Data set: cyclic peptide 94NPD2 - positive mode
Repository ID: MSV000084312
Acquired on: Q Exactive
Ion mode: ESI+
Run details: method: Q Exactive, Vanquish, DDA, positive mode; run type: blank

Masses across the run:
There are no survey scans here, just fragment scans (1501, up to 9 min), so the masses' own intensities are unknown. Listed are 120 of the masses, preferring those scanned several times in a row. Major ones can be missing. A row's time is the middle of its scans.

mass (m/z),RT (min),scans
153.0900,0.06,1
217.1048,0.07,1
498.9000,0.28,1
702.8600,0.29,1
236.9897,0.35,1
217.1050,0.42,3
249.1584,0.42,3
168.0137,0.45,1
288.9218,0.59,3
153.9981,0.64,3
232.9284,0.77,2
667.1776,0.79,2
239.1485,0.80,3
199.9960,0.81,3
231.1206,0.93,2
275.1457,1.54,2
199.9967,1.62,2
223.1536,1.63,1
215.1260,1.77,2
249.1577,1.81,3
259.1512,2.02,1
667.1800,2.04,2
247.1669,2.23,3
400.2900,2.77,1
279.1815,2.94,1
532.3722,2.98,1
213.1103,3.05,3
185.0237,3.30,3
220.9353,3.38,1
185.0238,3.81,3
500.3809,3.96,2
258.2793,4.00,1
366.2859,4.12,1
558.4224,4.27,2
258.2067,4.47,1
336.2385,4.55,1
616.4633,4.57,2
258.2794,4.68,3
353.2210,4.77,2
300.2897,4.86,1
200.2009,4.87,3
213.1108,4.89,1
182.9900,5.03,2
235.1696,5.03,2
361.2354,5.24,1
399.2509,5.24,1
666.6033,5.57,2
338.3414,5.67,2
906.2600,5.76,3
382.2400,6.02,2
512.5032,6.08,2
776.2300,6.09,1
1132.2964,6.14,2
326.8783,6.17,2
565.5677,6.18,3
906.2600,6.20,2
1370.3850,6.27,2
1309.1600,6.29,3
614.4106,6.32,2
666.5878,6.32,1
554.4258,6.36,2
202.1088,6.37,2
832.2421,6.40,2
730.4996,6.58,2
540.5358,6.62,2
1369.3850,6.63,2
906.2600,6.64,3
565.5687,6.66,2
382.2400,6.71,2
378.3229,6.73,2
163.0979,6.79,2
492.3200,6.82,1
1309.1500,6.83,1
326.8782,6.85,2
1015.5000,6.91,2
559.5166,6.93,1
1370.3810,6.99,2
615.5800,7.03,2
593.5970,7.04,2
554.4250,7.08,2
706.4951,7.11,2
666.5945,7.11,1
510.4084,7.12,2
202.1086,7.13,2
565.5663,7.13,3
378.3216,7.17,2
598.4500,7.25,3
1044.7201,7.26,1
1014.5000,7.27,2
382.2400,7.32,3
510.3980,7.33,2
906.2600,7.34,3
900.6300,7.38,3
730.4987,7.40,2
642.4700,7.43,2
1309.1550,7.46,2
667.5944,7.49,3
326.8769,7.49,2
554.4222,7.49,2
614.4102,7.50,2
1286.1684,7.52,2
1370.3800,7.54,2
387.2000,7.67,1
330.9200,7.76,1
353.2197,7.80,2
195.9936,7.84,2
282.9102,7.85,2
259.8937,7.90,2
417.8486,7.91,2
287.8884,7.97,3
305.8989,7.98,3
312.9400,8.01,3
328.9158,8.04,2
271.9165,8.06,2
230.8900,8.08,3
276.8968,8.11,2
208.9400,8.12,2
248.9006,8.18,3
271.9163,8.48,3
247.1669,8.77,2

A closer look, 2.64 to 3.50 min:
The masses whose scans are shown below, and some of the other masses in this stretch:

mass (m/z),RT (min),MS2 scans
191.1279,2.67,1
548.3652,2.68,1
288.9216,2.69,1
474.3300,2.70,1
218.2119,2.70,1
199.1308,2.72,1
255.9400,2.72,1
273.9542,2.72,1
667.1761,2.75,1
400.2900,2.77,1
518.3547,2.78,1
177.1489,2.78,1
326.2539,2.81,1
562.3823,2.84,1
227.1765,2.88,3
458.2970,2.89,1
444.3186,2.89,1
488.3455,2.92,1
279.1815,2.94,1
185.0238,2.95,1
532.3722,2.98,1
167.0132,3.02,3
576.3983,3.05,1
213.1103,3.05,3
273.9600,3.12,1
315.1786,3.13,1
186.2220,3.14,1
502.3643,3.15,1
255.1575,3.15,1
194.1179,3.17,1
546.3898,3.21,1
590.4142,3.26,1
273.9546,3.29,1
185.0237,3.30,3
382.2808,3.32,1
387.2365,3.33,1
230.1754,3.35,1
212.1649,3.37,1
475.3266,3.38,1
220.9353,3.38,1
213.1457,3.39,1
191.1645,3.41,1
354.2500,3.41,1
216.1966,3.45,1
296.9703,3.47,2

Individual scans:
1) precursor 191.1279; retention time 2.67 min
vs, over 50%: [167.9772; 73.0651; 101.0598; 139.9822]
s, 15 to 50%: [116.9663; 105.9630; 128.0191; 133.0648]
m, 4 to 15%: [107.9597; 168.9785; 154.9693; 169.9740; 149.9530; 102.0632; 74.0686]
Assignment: Ion C9H19O4+, likely [M+H]+ of C9H18O4; structure open. Much of the strong signal is not assigned to this ion.

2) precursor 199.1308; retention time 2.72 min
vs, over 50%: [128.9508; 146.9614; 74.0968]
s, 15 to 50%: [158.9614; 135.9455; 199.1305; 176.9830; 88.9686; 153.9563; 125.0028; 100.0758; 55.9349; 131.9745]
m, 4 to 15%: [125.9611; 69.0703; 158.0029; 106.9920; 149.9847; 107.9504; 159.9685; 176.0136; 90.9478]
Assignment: Tentative composition C9H20NaO3+. Another ion of the same compound would help confirm this. Much of the strong signal is not assigned to this ion.

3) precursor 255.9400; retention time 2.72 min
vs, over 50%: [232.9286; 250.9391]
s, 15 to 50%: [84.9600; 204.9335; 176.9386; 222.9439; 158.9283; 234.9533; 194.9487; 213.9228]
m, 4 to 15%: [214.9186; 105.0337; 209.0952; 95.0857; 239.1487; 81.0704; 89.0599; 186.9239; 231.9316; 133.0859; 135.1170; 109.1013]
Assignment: Reads as inorganic or metal-containing ion.

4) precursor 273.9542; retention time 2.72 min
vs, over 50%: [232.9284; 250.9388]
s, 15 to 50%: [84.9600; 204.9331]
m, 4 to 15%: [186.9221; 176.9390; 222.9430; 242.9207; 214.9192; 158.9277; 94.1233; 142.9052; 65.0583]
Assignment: Reads as inorganic or metal-containing ion.

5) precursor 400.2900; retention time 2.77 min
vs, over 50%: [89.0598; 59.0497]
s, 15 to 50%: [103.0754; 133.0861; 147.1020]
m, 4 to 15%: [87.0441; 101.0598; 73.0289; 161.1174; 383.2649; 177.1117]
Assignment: Tentative composition C18H42NO8+.
Fragment ions:
m/z 59.0497 C3H7O+
m/z 73.0289 C3H5O2+
m/z 87.0441 C4H7O2+
m/z 89.0598 C4H9O2+
m/z 101.0598 C5H9O2+
m/z 103.0754 C5H11O2+
m/z 133.0861 C6H13O3+
m/z 147.1020 C7H15O3+
m/z 161.1174 C8H17O3+
m/z 177.1117 C8H17O4+
m/z 383.2649 C18H39O8+ (loss of NH3)

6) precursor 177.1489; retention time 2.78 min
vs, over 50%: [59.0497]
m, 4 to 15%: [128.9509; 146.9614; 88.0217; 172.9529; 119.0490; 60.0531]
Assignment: Tentative composition C9H21O3+. Class: Organooxygen compounds.
Fragment ions:
m/z 59.0497 C3H7O+

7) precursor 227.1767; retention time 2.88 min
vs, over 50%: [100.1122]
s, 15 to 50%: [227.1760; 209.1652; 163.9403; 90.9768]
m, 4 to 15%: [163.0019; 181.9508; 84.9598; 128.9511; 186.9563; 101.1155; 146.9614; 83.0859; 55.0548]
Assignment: Tentative composition C12H23N2O2+.
Fragment ions:
m/z 55.0548 C4H7+
m/z 83.0859 C6H11+
m/z 100.1122 C6H14N+
m/z 209.1652 C12H21N2O+ (loss of H2O)
m/z 227.1760 C12H23N2O2+ precursor
Ranked candidates for C12H22N2O2 [M+H]+:
1,8-diazacyclotetradecane-2,7-dione, O=C1CCCCC(=O)NCCCCCCN1 (0.39)
other (0.61)

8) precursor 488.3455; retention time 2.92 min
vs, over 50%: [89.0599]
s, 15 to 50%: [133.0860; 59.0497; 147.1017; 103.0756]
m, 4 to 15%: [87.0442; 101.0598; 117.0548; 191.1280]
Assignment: Ion C22H50NO10+, likely [M+NH4]+ of C22H46O10; structure open. This scan alone may not settle the call.
Fragment ions:
m/z 59.0497 C3H7O+
m/z 87.0442 C4H7O2+
m/z 89.0599 C4H9O2+
m/z 101.0598 C5H9O2+
m/z 103.0756 C5H11O2+
m/z 117.0548 C5H9O3+
m/z 133.0860 C6H13O3+
m/z 147.1017 C7H15O3+
m/z 191.1280 C9H19O4+
Ranked candidates for C22H46O10 [M+NH4]+:
CCCOCCOCCOCCOCCOCCOCCOCCOCCOCCOC (0.25)
COCCOCCOCCOCCOCCOCCOCCOCCOCCOC(C)C (0.10)
other (0.65)

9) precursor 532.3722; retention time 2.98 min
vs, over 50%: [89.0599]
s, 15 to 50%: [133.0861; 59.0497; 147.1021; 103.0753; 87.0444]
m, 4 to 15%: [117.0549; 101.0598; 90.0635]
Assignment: Ion C24H54NO11+, likely [M+NH4]+ of C24H50O11; structure open.
Fragment ions:
m/z 59.0497 C3H7O+
m/z 87.0444 C4H7O2+
m/z 89.0599 C4H9O2+
m/z 101.0598 C5H9O2+
m/z 103.0753 C5H11O2+
m/z 117.0549 C5H9O3+
m/z 133.0861 C6H13O3+
m/z 147.1021 C7H15O3+
Ranked candidates for C24H50O11 [M+NH4]+:
COCCOCCOCCOCCOCCOCCOCCOCCOCCOCCOC(C)C (0.17)
other (0.83)

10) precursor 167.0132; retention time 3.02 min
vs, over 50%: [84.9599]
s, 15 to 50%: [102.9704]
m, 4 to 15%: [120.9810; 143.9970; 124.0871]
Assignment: Reads as inorganic or metal-containing ion.

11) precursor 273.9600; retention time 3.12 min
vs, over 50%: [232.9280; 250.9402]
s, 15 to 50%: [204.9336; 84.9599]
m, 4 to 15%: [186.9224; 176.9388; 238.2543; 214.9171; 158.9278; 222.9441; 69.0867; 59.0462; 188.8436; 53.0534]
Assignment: Reads as inorganic or metal-containing ion.

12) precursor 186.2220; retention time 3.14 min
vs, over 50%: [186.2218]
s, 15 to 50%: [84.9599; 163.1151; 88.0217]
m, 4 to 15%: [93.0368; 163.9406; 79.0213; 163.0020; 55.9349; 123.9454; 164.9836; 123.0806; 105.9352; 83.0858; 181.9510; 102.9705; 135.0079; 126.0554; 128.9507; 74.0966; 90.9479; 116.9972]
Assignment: Tentative composition C12H28N+. The call may need more than this one scan.

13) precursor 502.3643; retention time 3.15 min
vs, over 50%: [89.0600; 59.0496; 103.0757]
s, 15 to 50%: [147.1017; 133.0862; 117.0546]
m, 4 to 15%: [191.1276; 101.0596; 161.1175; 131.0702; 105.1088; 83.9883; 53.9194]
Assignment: Small ions: 89.0600 C4H9O2+, 59.0496 C3H7O+.

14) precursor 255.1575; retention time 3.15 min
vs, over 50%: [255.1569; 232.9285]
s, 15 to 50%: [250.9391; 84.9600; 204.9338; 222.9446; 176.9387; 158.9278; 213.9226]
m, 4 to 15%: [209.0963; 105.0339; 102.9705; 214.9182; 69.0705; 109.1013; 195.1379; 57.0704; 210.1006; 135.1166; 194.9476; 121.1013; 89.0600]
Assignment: Reads as inorganic or metal-containing ion.

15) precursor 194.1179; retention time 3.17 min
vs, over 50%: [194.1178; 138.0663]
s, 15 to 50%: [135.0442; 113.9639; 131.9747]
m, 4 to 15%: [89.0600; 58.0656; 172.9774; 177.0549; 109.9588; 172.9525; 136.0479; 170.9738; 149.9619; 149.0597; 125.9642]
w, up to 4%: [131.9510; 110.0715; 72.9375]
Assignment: Tentative composition C11H16NO2+. This scan alone may not settle the call.
Fragment ions:
m/z 58.0656 C3H8N+
m/z 135.0442 C8H7O2+ (loss of C3H9N)
m/z 149.0597 C9H9O2+ (loss of C2H7N)
m/z 194.1178 C11H16NO2+ precursor
Ranked candidates:
(4-carboxyphenyl)methyl-trimethylazanium, C[N+](C)(C)Cc1ccc(C(=O)O)cc1 as [M]+ (0.07)
1,3-Benzodioxolylbutanamine, CCC(N)Cc1ccc2c(c1)OCO2 as [M+H]+ (0.03)
other (0.90)

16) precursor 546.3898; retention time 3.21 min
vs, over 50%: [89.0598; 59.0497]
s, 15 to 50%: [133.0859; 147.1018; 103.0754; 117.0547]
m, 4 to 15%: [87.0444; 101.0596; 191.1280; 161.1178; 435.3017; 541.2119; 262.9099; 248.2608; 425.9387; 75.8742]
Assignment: Tentative composition C25H56NO11+.
Fragment ions:
m/z 59.0497 C3H7O+
m/z 87.0444 C4H7O2+
m/z 89.0598 C4H9O2+
m/z 101.0596 C5H9O2+
m/z 103.0754 C5H11O2+
m/z 117.0547 C5H9O3+
m/z 133.0859 C6H13O3+
m/z 147.1018 C7H15O3+
m/z 161.1178 C8H17O3+
m/z 191.1280 C9H19O4+
Ranked candidates for C25H52O11 [M+NH4]+:
CCCCOCCOCCOCCOCCOCCOCCOCCOCCOCCOCCOC (0.24)
other (0.76)

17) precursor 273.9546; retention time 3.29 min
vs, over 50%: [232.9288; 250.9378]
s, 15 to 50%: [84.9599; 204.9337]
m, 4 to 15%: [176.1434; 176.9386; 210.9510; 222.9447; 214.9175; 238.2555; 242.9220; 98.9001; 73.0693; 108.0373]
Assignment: Reads as inorganic or metal-containing ion.

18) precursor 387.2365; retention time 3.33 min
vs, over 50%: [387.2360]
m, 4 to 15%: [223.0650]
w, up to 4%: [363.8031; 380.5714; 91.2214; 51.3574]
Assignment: Ion formula C18H36NaO7+; adduct and structure open. Another ion of the same compound would help confirm this.

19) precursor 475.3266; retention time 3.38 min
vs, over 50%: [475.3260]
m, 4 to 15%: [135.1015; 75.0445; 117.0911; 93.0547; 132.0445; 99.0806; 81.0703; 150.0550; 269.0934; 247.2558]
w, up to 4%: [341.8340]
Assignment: Tentative composition C24H44N4NaO4+. Another ion of the same compound would help confirm this.
Fragment ions:
m/z 75.0445 C3H7O2+
m/z 81.0703 C6H9+
m/z 93.0547 C3H9O3+
m/z 99.0806 C6H11O+
m/z 117.0911 C6H13O2+
m/z 132.0445 C8H6NO+
m/z 135.1015 C6H15O3+
m/z 150.0550 C8H8NO2+
m/z 475.3260 C24H44N4NaO4+ precursor

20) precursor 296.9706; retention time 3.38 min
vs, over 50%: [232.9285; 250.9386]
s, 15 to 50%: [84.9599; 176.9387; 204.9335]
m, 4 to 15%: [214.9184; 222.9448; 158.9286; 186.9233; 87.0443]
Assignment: Reads as inorganic or metal-containing ion.

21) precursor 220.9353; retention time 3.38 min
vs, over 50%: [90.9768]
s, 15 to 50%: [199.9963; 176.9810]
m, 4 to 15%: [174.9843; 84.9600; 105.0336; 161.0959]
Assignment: Reads as inorganic or metal-containing ion.

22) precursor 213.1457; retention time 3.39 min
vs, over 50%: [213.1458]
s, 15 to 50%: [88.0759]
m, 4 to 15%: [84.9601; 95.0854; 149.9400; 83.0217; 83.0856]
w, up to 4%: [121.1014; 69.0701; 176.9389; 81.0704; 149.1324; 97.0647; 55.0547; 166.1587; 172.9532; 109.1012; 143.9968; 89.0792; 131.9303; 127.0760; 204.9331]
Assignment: Ion formula C10H22NaO3+; adduct and structure open. Another ion of the same compound would help confirm this.

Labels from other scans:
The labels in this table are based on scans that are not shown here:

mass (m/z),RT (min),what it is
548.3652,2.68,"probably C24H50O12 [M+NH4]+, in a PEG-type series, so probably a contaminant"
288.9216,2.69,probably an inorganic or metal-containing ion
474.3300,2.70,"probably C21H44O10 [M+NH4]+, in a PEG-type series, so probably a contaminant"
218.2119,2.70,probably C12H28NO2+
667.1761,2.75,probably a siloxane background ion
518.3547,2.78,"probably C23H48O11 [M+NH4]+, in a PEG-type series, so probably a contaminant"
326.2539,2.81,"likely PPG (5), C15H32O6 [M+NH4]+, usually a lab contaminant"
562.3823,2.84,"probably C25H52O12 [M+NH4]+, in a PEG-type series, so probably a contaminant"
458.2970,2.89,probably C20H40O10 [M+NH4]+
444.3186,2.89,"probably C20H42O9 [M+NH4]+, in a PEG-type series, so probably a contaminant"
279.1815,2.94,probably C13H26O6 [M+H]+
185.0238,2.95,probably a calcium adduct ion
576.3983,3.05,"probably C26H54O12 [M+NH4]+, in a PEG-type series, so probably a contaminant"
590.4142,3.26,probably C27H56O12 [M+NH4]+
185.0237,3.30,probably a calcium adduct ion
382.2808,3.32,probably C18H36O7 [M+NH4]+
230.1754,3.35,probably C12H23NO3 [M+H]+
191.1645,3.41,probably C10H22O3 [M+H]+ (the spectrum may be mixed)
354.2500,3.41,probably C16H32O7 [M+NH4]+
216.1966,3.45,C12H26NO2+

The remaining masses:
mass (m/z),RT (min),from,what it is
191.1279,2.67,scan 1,probably C9H18O4 [M+H]+ (the spectrum may be mixed)
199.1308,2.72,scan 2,tentatively C9H20NaO3+ (the spectrum may be mixed)
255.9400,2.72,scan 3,probably an inorganic or metal-containing ion
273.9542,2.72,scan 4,probably an inorganic or metal-containing ion
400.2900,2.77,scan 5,"tentatively C18H42NO8+, in a PEG-type series, so probably a contaminant"
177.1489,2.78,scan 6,tentatively C9H21O3+
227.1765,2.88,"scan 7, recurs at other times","tentatively C12H23N2O2+ (perhaps background, or a peak's tail)"
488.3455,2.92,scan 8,"probably C22H46O10 [M+NH4]+, in a PEG-type series, so probably a contaminant"
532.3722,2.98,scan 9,"probably C24H50O11 [M+NH4]+, in a PEG-type series, so probably a contaminant"
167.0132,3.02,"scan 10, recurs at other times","probably an inorganic or metal-containing ion (perhaps background, or a peak's tail)"
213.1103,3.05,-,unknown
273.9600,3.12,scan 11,probably an inorganic or metal-containing ion
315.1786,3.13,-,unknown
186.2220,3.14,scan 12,tentatively C12H28N+
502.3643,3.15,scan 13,unknown
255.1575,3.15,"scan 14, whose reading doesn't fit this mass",unknown
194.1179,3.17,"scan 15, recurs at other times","tentatively C11H16NO2+ (perhaps background, or a peak's tail)"
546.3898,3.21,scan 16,tentatively C25H56NO11+
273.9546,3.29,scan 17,probably an inorganic or metal-containing ion
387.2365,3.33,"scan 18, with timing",probably [M+Na]+ of the molecule that gives 382.2808 (C18H36O7)
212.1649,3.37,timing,probably [M+H-H2O]+ of the molecule that gives 230.1754 (C12H23NO3)
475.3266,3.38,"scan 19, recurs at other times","tentatively C24H44N4NaO4+ (perhaps background, or a peak's tail)"
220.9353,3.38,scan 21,probably an inorganic or metal-containing ion
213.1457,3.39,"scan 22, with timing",probably [M+Na]+ of the molecule that gives 191.1645 (C10H22O3)
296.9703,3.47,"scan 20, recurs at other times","probably an inorganic or metal-containing ion (perhaps background, or a peak's tail)"

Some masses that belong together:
- At 3.32 min, 2 masses probably come from one molecule, C18H36O7: 382.2808 [M+NH4]+ and 387.2365 [M+Na]+.
- At 3.35 min, 2 masses probably come from one molecule, C12H23NO3: 230.1754 [M+H]+ and 212.1649 [M+H-H2O]+.
- At 3.41 min, 2 masses probably come from one molecule, C10H22O3: 191.1645 [M+H]+ and 213.1457 [M+Na]+.